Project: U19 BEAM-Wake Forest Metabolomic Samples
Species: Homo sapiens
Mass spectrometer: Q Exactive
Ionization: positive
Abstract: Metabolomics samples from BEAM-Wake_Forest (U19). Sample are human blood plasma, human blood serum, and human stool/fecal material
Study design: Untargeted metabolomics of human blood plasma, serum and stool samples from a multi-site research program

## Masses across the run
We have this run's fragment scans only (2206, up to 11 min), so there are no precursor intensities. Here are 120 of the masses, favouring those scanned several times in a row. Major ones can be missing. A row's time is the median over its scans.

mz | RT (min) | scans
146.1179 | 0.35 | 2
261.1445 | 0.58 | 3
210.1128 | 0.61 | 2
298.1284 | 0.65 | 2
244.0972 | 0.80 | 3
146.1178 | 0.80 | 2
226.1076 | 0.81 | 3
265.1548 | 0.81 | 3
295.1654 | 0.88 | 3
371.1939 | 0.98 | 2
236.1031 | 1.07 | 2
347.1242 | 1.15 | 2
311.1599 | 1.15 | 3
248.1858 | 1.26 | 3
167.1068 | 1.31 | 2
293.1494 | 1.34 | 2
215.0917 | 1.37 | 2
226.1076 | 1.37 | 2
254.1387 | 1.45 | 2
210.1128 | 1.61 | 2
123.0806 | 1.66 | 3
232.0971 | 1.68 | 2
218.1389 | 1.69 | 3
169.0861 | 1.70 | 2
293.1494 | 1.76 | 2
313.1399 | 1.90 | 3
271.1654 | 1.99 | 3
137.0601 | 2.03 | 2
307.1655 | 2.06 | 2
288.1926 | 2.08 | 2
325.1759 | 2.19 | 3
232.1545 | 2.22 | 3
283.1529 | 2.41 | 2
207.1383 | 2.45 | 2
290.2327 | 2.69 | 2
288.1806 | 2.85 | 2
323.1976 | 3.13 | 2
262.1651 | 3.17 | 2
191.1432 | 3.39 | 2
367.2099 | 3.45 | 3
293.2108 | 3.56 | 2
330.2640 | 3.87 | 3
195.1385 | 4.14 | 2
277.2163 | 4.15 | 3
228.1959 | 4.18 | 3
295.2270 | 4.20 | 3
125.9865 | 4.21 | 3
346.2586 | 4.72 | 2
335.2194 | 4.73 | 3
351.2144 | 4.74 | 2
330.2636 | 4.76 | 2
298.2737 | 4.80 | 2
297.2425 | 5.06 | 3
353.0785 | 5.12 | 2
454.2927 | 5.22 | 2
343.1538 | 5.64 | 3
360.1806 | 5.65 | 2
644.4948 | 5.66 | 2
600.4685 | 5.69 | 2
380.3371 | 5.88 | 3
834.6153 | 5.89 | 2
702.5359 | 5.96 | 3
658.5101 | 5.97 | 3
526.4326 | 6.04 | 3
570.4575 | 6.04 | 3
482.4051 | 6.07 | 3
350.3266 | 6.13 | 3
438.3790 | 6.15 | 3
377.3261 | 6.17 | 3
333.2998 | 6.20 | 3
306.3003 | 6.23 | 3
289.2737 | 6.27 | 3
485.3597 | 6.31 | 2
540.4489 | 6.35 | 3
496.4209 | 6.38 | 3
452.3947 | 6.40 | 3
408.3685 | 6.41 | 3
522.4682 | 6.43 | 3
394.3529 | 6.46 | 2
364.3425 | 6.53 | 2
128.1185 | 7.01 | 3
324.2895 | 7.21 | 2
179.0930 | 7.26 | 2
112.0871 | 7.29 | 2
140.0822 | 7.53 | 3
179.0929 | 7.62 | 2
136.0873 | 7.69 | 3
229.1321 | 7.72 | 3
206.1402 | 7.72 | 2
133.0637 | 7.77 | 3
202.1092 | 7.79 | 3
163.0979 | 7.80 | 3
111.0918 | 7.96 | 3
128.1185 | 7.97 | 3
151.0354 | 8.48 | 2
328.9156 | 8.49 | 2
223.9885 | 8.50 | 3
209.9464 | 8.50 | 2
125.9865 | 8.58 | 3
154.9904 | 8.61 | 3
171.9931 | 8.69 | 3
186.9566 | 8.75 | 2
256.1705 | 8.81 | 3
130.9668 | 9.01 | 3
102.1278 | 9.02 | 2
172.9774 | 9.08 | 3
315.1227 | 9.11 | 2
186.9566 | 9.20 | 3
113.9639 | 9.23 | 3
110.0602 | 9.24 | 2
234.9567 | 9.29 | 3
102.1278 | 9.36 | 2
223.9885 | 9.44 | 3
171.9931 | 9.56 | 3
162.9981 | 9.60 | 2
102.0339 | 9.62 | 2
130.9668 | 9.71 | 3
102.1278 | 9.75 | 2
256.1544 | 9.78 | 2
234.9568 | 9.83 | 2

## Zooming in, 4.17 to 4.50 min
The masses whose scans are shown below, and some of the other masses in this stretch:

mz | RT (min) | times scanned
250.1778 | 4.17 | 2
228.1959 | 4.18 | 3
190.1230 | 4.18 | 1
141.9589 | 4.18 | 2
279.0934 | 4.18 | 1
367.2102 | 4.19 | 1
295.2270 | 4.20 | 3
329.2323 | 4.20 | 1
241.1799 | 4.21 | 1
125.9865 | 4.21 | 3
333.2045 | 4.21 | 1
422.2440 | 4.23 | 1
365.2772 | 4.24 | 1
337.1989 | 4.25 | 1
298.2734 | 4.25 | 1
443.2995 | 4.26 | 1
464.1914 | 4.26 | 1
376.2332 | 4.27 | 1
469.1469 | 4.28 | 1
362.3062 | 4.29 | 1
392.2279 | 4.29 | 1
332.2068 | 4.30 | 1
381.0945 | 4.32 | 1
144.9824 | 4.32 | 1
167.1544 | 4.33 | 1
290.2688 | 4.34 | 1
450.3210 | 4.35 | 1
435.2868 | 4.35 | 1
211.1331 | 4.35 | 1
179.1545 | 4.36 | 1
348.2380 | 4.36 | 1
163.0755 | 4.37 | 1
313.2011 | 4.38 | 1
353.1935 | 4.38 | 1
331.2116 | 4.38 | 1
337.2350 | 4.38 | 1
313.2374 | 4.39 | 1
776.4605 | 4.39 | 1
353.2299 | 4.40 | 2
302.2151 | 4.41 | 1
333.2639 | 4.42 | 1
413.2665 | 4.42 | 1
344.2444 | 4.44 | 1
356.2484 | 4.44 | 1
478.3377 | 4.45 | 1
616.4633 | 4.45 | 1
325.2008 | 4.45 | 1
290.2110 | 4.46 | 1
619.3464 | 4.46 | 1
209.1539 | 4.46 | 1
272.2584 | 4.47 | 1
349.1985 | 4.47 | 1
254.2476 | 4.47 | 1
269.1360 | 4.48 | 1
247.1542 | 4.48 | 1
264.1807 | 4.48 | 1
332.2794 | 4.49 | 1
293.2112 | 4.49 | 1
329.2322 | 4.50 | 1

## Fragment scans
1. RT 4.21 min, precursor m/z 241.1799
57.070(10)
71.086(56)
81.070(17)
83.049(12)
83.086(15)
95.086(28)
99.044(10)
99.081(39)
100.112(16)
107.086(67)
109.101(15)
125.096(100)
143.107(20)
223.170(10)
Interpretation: Likely formula C14H24O3 ([M+H]+, ion C14H25O3+). Estimated probability 0.79.
Peak assignments: m/z 57.070 C4H9+ | m/z 71.086 C5H11+ | m/z 81.070 C6H9+ | m/z 83.049 C5H7O+ | m/z 83.086 C6H11+ | m/z 95.086 C7H11+ | m/z 99.044 C5H7O2+ | m/z 99.081 C6H11O+ | m/z 107.086 C8H11+ | m/z 109.101 C8H13+ | m/z 125.096 C8H13O+ | m/z 143.107 C8H15O2+ | m/z 223.170 C14H23O2+

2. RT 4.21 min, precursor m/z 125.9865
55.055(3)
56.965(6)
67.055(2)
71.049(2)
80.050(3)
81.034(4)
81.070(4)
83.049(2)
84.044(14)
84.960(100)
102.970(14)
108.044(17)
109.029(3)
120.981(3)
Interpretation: Probably not a sample metabolite as such: calcium adduct ion, CaC3H4NO2+. Estimated probability 0.65.

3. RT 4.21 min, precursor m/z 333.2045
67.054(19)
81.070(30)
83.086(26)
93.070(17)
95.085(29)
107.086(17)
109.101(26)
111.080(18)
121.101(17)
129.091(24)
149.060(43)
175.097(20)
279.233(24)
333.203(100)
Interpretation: Tentative composition C18H30NaO4+. Estimated probability 0.56.
Peak assignments: m/z 67.054 C5H7+ | m/z 81.070 C6H9+ | m/z 83.086 C6H11+ | m/z 93.070 C7H9+ | m/z 95.085 C7H11+ | m/z 107.086 C8H11+ | m/z 109.101 C8H13+ | m/z 111.080 C7H11O+ | m/z 121.101 C9H13+ | m/z 129.091 C7H13O2+ | m/z 149.060 C9H9O2+ | m/z 175.097 C8H15O4+ | m/z 333.203 C18H30NaO4+ (precursor)

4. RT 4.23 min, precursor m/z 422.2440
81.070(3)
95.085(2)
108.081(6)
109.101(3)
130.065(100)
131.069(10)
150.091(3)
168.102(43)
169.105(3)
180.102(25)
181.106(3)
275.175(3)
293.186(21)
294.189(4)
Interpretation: Likely formula C25H31N3O3 ([M+H]+, ion C25H32N3O3+). Estimated probability 0.89.
Peak assignments: m/z 108.081 C7H10N+ | m/z 130.065 C9H8N+ | m/z 168.102 C9H14NO2+ | m/z 180.102 C10H14NO2+ | m/z 293.186 C16H25N2O3+

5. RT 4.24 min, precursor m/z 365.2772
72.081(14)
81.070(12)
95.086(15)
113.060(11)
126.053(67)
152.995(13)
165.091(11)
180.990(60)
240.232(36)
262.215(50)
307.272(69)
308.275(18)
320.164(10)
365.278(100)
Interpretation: Likely Lauramidopropyl betaine, CCCCCCCCCCCC(=O)NCCC[N+](C)(C)CC(=O)[O-] or a close isomer (C19H38N2O3, [M+Na]+). Estimated probability 0.83.
Peak assignments: m/z 72.081 C4H10N+ | m/z 81.070 C6H9+ | m/z 95.086 C7H11+ | m/z 113.060 C6H9O2+ | m/z 126.053 C4H9NNaO2+ | m/z 165.091 C10H13O2+ | m/z 240.232 C15H30NO+ | m/z 262.215 C15H29NNaO+ | m/z 307.272 C17H36N2NaO+ | m/z 365.278 C19H38N2NaO3+ (precursor)

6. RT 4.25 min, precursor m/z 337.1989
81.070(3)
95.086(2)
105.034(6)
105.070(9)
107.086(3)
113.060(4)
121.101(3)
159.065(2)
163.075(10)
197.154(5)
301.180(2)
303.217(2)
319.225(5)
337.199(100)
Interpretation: Likely formula C17H30O5 ([M+Na]+, ion C17H30NaO5+). Another ion of the same compound would help confirm this. Estimated probability 0.76.
Peak assignments: m/z 81.070 C6H9+ | m/z 95.086 C7H11+ | m/z 105.034 C7H5O+ | m/z 105.070 C8H9+ | m/z 107.086 C8H11+ | m/z 113.060 C6H9O2+ | m/z 121.101 C9H13+ | m/z 159.065 C7H11O4+ | m/z 163.075 C10H11O2+ | m/z 197.154 C12H21O2+ | m/z 337.199 C17H30NaO5+ (precursor)

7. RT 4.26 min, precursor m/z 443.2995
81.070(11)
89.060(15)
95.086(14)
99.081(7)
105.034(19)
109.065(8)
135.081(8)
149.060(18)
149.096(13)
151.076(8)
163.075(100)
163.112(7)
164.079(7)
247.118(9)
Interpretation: Tentative composition C24H43O7+. This scan alone may not settle the call. Estimated probability 0.66.
Peak assignments: m/z 81.070 C6H9+ | m/z 95.086 C7H11+ | m/z 99.081 C6H11O+ | m/z 105.034 C7H5O+ | m/z 109.065 C7H9O+ | m/z 135.081 C9H11O+ | m/z 149.060 C9H9O2+ | m/z 149.096 C10H13O+ | m/z 151.076 C9H11O2+ | m/z 163.075 C10H11O2+ | m/z 163.112 C11H15O+ | m/z 247.118 C11H19O6+

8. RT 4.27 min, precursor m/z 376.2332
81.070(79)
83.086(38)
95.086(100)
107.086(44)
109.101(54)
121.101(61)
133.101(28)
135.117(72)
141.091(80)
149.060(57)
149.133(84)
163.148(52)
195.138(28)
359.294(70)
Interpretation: Tentative composition C18H34NO7+. This scan alone may not settle the call. Estimated probability 0.73.
Peak assignments: m/z 81.070 C6H9+ | m/z 83.086 C6H11+ | m/z 95.086 C7H11+ | m/z 107.086 C8H11+ | m/z 109.101 C8H13+ | m/z 121.101 C9H13+ | m/z 133.101 C10H13+ | m/z 135.117 C10H15+ | m/z 141.091 C8H13O2+ | m/z 149.060 C9H9O2+ | m/z 149.133 C11H17+ | m/z 163.148 C12H19+ | m/z 195.138 C12H19O2+

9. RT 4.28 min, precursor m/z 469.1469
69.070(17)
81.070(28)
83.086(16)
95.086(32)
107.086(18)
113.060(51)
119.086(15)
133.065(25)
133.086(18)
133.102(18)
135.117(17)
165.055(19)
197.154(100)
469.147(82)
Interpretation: Tentative composition C23H26NaO9+. Another ion of the same compound would help confirm this. Estimated probability 0.69.
Peak assignments: m/z 69.070 C5H9+ | m/z 81.070 C6H9+ | m/z 83.086 C6H11+ | m/z 95.086 C7H11+ | m/z 107.086 C8H11+ | m/z 113.060 C6H9O2+ | m/z 119.086 C9H11+ | m/z 133.065 C9H9O+ | m/z 133.086 C6H13O3+ | m/z 133.102 C10H13+ | m/z 135.117 C10H15+ | m/z 165.055 C9H9O3+ | m/z 197.154 C12H21O2+ | m/z 469.147 C23H26NaO9+ (precursor)

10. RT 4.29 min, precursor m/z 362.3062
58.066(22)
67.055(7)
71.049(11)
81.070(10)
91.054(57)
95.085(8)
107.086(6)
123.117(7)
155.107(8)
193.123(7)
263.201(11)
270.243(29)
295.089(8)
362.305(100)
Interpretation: Likely C[N+](C)(CCCCCCCCCCCCCC(=O)O)Cc1ccccc1 or a close isomer (C23H40NO2, [M]+). Estimated probability 0.72. Likely class: Benzene and substituted derivatives.
Peak assignments: m/z 58.066 C3H8N+ | m/z 67.055 C5H7+ | m/z 71.049 C4H7O+ | m/z 81.070 C6H9+ | m/z 91.054 C7H7+ | m/z 95.085 C7H11+ | m/z 107.086 C8H11+ | m/z 123.117 C9H15+ | m/z 155.107 C9H15O2+ | m/z 193.123 C12H17O2+ | m/z 263.201 C17H27O2+ | m/z 270.243 C16H32NO2+ | m/z 362.305 C23H40NO2+ (precursor)

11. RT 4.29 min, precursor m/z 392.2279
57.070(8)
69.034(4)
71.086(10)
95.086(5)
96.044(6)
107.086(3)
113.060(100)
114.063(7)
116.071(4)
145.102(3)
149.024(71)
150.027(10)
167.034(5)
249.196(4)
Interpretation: [M+NH4]+ of C18H30O8; best candidate, uncertain: C=C(C)C(=O)OCCOCCOCCOCCOCCOC(=O)C(=C)C. Estimated probability 0.70.
Ranked candidates for C18H30O8 [M+NH4]+: 0.70 C=C(C)C(=O)OCCOCCOCCOCCOCCOC(=O)C(=C)C | 0.30 none of these
Peak assignments: m/z 57.070 C4H9+ | m/z 69.034 C4H5O+ | m/z 71.086 C5H11+ | m/z 95.086 C7H11+ | m/z 113.060 C6H9O2+ | m/z 149.024 C8H5O3+ | m/z 167.034 C8H7O4+

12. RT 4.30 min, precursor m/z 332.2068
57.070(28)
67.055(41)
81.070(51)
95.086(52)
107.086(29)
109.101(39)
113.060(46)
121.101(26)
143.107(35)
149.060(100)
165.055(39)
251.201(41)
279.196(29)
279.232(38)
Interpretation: Tentative composition C16H30NO6+. This scan alone may not settle the call. Estimated probability 0.78.
Peak assignments: m/z 57.070 C4H9+ | m/z 67.055 C5H7+ | m/z 81.070 C6H9+ | m/z 95.086 C7H11+ | m/z 107.086 C8H11+ | m/z 109.101 C8H13+ | m/z 113.060 C6H9O2+ | m/z 121.101 C9H13+ | m/z 143.107 C8H15O2+ | m/z 149.060 C9H9O2+ | m/z 165.055 C9H9O3+

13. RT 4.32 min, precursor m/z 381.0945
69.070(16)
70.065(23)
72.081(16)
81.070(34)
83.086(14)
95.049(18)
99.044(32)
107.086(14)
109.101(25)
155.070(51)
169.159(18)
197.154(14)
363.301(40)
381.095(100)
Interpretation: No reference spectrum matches. No confident formula. Small ions: 169.159 C11H21O+, 155.070 C8H11O3+, 109.101 C8H13+, 107.086 C8H11+, 99.044 C5H7O2+, 95.049 C6H7O+, 83.086 C6H11+, 81.070 C6H9+, 72.081 C4H10N+, 70.065 C4H8N+, 69.070 C5H9+. Possible markers: 70.065 (proline immonium).

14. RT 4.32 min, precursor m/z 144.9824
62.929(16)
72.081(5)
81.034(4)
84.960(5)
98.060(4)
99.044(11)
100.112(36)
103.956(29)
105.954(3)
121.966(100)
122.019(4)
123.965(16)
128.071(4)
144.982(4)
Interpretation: Likely inorganic or metal-containing ion. This scan alone may not settle the call. Estimated probability 0.78.

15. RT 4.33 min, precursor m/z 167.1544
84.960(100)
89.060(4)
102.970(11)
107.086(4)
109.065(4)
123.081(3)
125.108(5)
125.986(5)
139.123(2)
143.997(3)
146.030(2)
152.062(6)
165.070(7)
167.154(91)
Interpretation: Tentative composition C10H19N2+. This spectrum alone may not be enough to confirm it.

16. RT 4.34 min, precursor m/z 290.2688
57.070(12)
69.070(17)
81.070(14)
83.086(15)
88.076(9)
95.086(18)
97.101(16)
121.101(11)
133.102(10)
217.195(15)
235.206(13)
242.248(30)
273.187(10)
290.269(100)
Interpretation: Composition C16H36NO3+; not identified further. This scan alone may not settle the call. Estimated probability 0.96.
Peak assignments: m/z 57.070 C4H9+ | m/z 69.070 C5H9+ | m/z 81.070 C6H9+ | m/z 83.086 C6H11+ | m/z 88.076 C4H10NO+ | m/z 95.086 C7H11+ | m/z 97.101 C7H13+ | m/z 121.101 C9H13+ | m/z 133.102 C10H13+ | m/z 242.248 C15H32NO+ | m/z 290.269 C16H36NO3+ (precursor)

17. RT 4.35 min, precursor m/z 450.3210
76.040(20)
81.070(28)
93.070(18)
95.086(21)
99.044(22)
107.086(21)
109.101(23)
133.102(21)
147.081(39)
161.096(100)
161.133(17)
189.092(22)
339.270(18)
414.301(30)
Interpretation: Composition C26H44NO5+; not identified further. Estimated probability 1.00. Likely class: Steroids and steroid derivatives.
Peak assignments: m/z 76.040 C2H6NO2+ | m/z 81.070 C6H9+ | m/z 93.070 C7H9+ | m/z 95.086 C7H11+ | m/z 99.044 C5H7O2+ | m/z 107.086 C8H11+ | m/z 109.101 C8H13+ | m/z 133.102 C10H13+ | m/z 147.081 C10H11O+ | m/z 161.096 C11H13O+ | m/z 161.133 C12H17+ | m/z 189.092 C12H13O2+ | m/z 339.270 C24H35O+ | m/z 414.301 C26H40NO3+

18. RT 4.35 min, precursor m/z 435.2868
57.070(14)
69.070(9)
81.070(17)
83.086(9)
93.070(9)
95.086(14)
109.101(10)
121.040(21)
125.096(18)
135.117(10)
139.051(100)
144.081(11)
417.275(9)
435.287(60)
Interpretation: Likely formula C24H38N2O5 ([M+H]+, ion C24H39N2O5+). Estimated probability 0.87.
Peak assignments: m/z 57.070 C4H9+ | m/z 69.070 C5H9+ | m/z 81.070 C6H9+ | m/z 83.086 C6H11+ | m/z 93.070 C7H9+ | m/z 95.086 C7H11+ | m/z 109.101 C8H13+ | m/z 121.040 C6H5N2O+ | m/z 125.096 C8H13O+ | m/z 135.117 C10H15+ | m/z 139.051 C6H7N2O2+ | m/z 144.081 C10H10N+ | m/z 417.275 C24H37N2O4+ | m/z 435.287 C24H39N2O5+ (precursor)

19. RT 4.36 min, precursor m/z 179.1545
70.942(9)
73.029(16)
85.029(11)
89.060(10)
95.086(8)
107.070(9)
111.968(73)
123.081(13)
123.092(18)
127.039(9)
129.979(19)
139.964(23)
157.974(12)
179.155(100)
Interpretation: Tentative composition C11H19N2+. Some main peaks are unassigned, so the spectrum may be mixed.

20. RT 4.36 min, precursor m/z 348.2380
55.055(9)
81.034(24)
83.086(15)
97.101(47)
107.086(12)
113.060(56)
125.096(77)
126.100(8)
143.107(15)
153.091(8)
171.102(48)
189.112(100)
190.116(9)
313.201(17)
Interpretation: Likely formula C17H30O6 ([M+NH4]+, ion C17H34NO6+). Estimated probability 0.97. Likely class: Fatty Acyls.
Peak assignments: m/z 55.055 C4H7+ | m/z 81.034 C5H5O+ | m/z 83.086 C6H11+ | m/z 97.101 C7H13+ | m/z 107.086 C8H11+ | m/z 113.060 C6H9O2+ | m/z 125.096 C8H13O+ | m/z 143.107 C8H15O2+ | m/z 153.091 C9H13O2+ | m/z 171.102 C9H15O3+ | m/z 189.112 C9H17O4+ | m/z 313.201 C17H29O5+

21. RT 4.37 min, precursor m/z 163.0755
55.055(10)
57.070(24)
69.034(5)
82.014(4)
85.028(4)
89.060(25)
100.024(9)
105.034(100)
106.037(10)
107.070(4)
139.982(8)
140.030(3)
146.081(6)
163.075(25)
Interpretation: Likely formula C10H10O2 ([M+H]+, ion C10H11O2+). This scan alone may not settle the call. Estimated probability 0.92.
Ranked candidates for C10H10O2 [M+H]+: 0.22 Benzoylacetone, CC(=O)CC(=O)c1ccccc1 | 0.14 Allyl benzoate, C=CCOC(=O)c1ccccc1 | 0.08 1-(7-methoxycyclohepta-1,3,4,6-tetraen-1-yl)ethanone, COC1=CC=C=CC=C1C(C)=O | 0.56 none of these
Peak assignments: m/z 55.055 C4H7+ | m/z 69.034 C4H5O+ | m/z 85.028 C4H5O2+ | m/z 105.034 C7H5O+ | m/z 163.075 C10H11O2+ (precursor)

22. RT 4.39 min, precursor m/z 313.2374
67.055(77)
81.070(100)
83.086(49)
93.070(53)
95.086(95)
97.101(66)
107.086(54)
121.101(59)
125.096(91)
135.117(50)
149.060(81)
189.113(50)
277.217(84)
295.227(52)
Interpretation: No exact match. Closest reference: FA 18:2;O ([M+H]+ 297.2424), shifted by +15.9949 (+O). So [M+H]+ of C18H32O4. Treat the relationship as a lead only.
Peak assignments: m/z 67.055 C5H7+ | m/z 81.070 C6H9+ | m/z 83.086 C6H11+ | m/z 93.070 C7H9+ | m/z 95.086 C7H11+ | m/z 97.101 C7H13+ | m/z 107.086 C8H11+ | m/z 121.101 C9H13+ | m/z 125.096 C8H13O+ | m/z 135.117 C10H15+ | m/z 189.113 C9H17O4+ | m/z 277.217 C18H29O2+ | m/z 295.227 C18H31O3+

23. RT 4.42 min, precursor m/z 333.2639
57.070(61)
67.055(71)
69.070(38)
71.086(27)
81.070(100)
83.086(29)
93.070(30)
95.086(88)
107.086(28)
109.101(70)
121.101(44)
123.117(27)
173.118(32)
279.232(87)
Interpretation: Likely formula C18H36O5 ([M+H]+, ion C18H37O5+). Estimated probability 0.96. Likely class: Fatty Acyls.
Ranked candidates for C18H36O5 [M+H]+: 0.05 CCCCCC(O)C(O)CC(O)CCCCCCCCC(=O)O (in silico) | 0.04 9,10,13-trihydroxystearic acid, CCCCCC(O)CCC(O)C(O)CCCCCCCC(=O)O | 0.03 9,12,13-trihydroxyoctadecanoic acid, CCCCCC(O)C(O)CCC(O)CCCCCCCC(=O)O (in silico) | 0.88 none of these
Peak assignments: m/z 57.070 C4H9+ | m/z 67.055 C5H7+ | m/z 69.070 C5H9+ | m/z 71.086 C5H11+ | m/z 81.070 C6H9+ | m/z 83.086 C6H11+ | m/z 93.070 C7H9+ | m/z 95.086 C7H11+ | m/z 107.086 C8H11+ | m/z 109.101 C8H13+ | m/z 121.101 C9H13+ | m/z 123.117 C9H15+ | m/z 173.118 C9H17O3+ | m/z 279.232 C18H31O2+

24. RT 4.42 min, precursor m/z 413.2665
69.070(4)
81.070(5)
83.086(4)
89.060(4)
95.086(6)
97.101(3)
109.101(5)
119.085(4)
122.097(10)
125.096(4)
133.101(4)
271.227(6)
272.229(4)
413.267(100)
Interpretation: Tentative composition C24H38NaO4+. Estimated probability 0.68.
Ranked candidates for C24H38O4 [M+Na]+: 0.19 3a,7k-chenodeoxy-cholic-acid, CC(CCC(=O)O)C1CCC2C3C(=O)CC4CC(O)CCC4(C)C3CCC12C | 0.81 none of these
Peak assignments: m/z 69.070 C5H9+ | m/z 81.070 C6H9+ | m/z 83.086 C6H11+ | m/z 95.086 C7H11+ | m/z 97.101 C7H13+ | m/z 109.101 C8H13+ | m/z 119.085 C9H11+ | m/z 125.096 C8H13O+ | m/z 133.101 C10H13+ | m/z 271.227 C16H31O3+ | m/z 413.267 C24H38NaO4+ (precursor)

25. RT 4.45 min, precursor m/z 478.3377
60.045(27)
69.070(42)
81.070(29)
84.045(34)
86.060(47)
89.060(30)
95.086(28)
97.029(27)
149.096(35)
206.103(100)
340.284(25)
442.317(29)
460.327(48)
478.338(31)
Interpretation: Tentative composition C24H48NO8+. Estimated probability 0.83.
Peak assignments: m/z 60.045 C2H6NO+ | m/z 69.070 C5H9+ | m/z 81.070 C6H9+ | m/z 84.045 C4H6NO+ | m/z 86.060 C4H8NO+ | m/z 89.060 C4H9O2+ | m/z 95.086 C7H11+ | m/z 97.029 C5H5O2+ | m/z 149.096 C10H13O+ | m/z 206.103 C8H16NO5+ | m/z 340.284 C20H38NO3+ | m/z 442.317 C24H44NO6+ | m/z 460.327 C24H46NO7+ | m/z 478.338 C24H48NO8+ (precursor)

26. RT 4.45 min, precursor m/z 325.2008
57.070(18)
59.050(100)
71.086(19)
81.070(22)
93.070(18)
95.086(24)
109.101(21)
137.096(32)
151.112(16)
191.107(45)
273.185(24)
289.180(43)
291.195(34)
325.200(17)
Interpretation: Composition C18H29O5+; not identified further. Estimated probability 0.93.
Peak assignments: m/z 57.070 C4H9+ | m/z 59.050 C3H7O+ | m/z 71.086 C5H11+ | m/z 81.070 C6H9+ | m/z 93.070 C7H9+ | m/z 95.086 C7H11+ | m/z 109.101 C8H13+ | m/z 137.096 C9H13O+ | m/z 151.112 C10H15O+ | m/z 191.107 C12H15O2+ | m/z 289.180 C18H25O3+ | m/z 325.200 C18H29O5+ (precursor)

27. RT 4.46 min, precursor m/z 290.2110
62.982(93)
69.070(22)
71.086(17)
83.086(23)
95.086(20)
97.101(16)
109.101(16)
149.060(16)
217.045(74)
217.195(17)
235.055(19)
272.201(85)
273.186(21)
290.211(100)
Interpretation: Tentative composition C18H28NO2+. Estimated probability 0.79.
Peak assignments: m/z 69.070 C5H9+ | m/z 71.086 C5H11+ | m/z 83.086 C6H11+ | m/z 95.086 C7H11+ | m/z 97.101 C7H13+ | m/z 109.101 C8H13+ | m/z 149.060 C9H9O2+ | m/z 217.195 C16H25+ | m/z 272.201 C18H26NO+ | m/z 273.186 C18H25O2+ | m/z 290.211 C18H28NO2+ (precursor)

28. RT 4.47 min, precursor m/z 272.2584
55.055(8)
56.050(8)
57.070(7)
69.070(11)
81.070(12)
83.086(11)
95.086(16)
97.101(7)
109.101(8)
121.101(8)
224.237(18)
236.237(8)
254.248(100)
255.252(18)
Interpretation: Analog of SPB 17:1;O2; mass difference -14.0157, -CH2. That gives C16H33NO2 ([M+H]+). Likely change: one CH2 fewer (demethylated form or lower homolog). The link is tentative.
Peak assignments: m/z 55.055 C4H7+ | m/z 56.050 C3H6N+ | m/z 57.070 C4H9+ | m/z 69.070 C5H9+ | m/z 81.070 C6H9+ | m/z 83.086 C6H11+ | m/z 95.086 C7H11+ | m/z 97.101 C7H13+ | m/z 109.101 C8H13+ | m/z 121.101 C9H13+ | m/z 224.237 C15H30N+ | m/z 236.237 C16H30N+ | m/z 254.248 C16H32NO+

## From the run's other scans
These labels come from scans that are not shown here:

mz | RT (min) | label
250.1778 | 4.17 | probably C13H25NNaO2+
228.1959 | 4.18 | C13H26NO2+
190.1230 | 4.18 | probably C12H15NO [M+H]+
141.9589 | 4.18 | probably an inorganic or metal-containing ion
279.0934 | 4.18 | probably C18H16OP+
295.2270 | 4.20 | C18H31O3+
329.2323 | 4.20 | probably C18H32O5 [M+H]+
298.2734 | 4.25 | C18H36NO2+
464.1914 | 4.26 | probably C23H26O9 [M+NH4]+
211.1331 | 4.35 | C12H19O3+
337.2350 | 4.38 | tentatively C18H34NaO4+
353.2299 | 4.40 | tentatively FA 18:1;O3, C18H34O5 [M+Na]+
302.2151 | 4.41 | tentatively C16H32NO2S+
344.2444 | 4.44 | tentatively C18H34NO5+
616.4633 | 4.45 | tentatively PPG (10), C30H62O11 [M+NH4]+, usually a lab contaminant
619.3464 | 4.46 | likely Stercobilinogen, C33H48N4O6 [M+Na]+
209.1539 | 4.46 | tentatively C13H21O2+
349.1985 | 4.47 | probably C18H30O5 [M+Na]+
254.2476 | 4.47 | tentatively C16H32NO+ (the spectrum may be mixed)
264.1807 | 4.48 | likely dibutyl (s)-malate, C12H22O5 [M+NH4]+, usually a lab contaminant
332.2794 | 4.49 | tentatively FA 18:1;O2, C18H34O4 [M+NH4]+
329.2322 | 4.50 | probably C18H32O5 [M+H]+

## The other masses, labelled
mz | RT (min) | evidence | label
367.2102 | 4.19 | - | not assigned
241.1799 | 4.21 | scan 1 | probably C14H24O3 [M+H]+
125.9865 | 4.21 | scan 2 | probably a calcium adduct ion
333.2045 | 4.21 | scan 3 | tentatively C18H30NaO4+
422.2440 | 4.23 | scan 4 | probably C25H31N3O3 [M+H]+
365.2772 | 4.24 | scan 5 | likely Lauramidopropyl betaine or an isomer, C19H38N2O3 [M+Na]+, usually a lab contaminant
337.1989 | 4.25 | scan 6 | probably C17H30O5 [M+Na]+
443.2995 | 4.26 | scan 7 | tentatively C24H43O7+
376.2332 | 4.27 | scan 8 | tentatively C18H34NO7+
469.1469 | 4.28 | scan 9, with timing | probably [M+Na]+ of the molecule that gives 464.1914 (C23H26O9)
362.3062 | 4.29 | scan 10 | likely C[N+](C)(CCCCCCCCCCCCCC(=O)O)Cc1ccccc1 or an isomer, C23H40NO2 [M]+
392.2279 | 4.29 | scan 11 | tentatively C=C(C)C(=O)OCCOCCOCCOCCOCCOC(=O)C(=C)C, C18H30O8 [M+NH4]+, usually a lab contaminant
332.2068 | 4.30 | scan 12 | tentatively C16H30NO6+
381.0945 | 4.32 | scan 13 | not assigned
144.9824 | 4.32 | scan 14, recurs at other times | probably an inorganic or metal-containing ion (perhaps background, or a peak's tail)
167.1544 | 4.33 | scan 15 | tentatively C10H19N2+
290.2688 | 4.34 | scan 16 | probably C16H36NO3+
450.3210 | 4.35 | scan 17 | C26H44NO5+
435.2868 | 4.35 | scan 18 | probably C24H38N2O5 [M+H]+
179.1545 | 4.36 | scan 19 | tentatively C11H19N2+ (the spectrum may be mixed)
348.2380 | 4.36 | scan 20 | probably C17H30O6 [M+NH4]+
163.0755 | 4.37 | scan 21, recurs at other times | probably C10H10O2 [M+H]+ (perhaps background, or a peak's tail)
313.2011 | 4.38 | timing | probably [M+H-H2O]+ of the molecule that gives 348.2380 (C17H30O6)
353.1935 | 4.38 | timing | probably [M+Na]+ of the molecule that gives 348.2380 (C17H30O6)
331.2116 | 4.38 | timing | probably [M+H]+ of the molecule that gives 348.2380 (C17H30O6)
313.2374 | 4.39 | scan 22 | probably C18H32O4 [M+H]+
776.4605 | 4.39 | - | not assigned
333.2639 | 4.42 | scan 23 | probably C18H36O5 [M+H]+
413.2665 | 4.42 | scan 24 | tentatively C24H38NaO4+
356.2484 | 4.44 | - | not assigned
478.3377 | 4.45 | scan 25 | tentatively C24H48NO8+
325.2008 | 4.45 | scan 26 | C18H29O5+
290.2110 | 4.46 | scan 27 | tentatively C18H28NO2+
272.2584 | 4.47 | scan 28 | probably C16H33NO2 [M+H]+
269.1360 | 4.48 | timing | probably [M+Na]+ of the molecule that gives 264.1807 (likely dibutyl (s)-malate), usually a lab contaminant
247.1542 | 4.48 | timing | probably [M+H]+ of the molecule that gives 264.1807 (likely dibutyl (s)-malate), usually a lab contaminant
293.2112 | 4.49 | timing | probably [M+H-2H2O]+ of the molecule that gives 329.2322 (C18H32O5)

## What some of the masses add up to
- At 4.26 min, 2 masses probably come from one molecule, C23H26O9: 464.1914 [M+NH4]+ and 469.1469 [M+Na]+.
- At 4.36 min, 4 masses probably come from one molecule, C17H30O6: 348.2380 [M+NH4]+, 331.2116 [M+H]+, 353.1935 [M+Na]+ and 313.2011 [M+H-H2O]+.
- At 4.48 min, 3 masses probably come from one molecule, likely dibutyl (s)-malate (C12H22O5), usually a lab contaminant: 264.1807 [M+NH4]+, 247.1542 [M+H]+ and 269.1360 [M+Na]+.
- At 4.50 min, 2 masses probably come from one molecule, C18H32O5: 329.2322 [M+H]+ and 293.2112 [M+H-2H2O]+.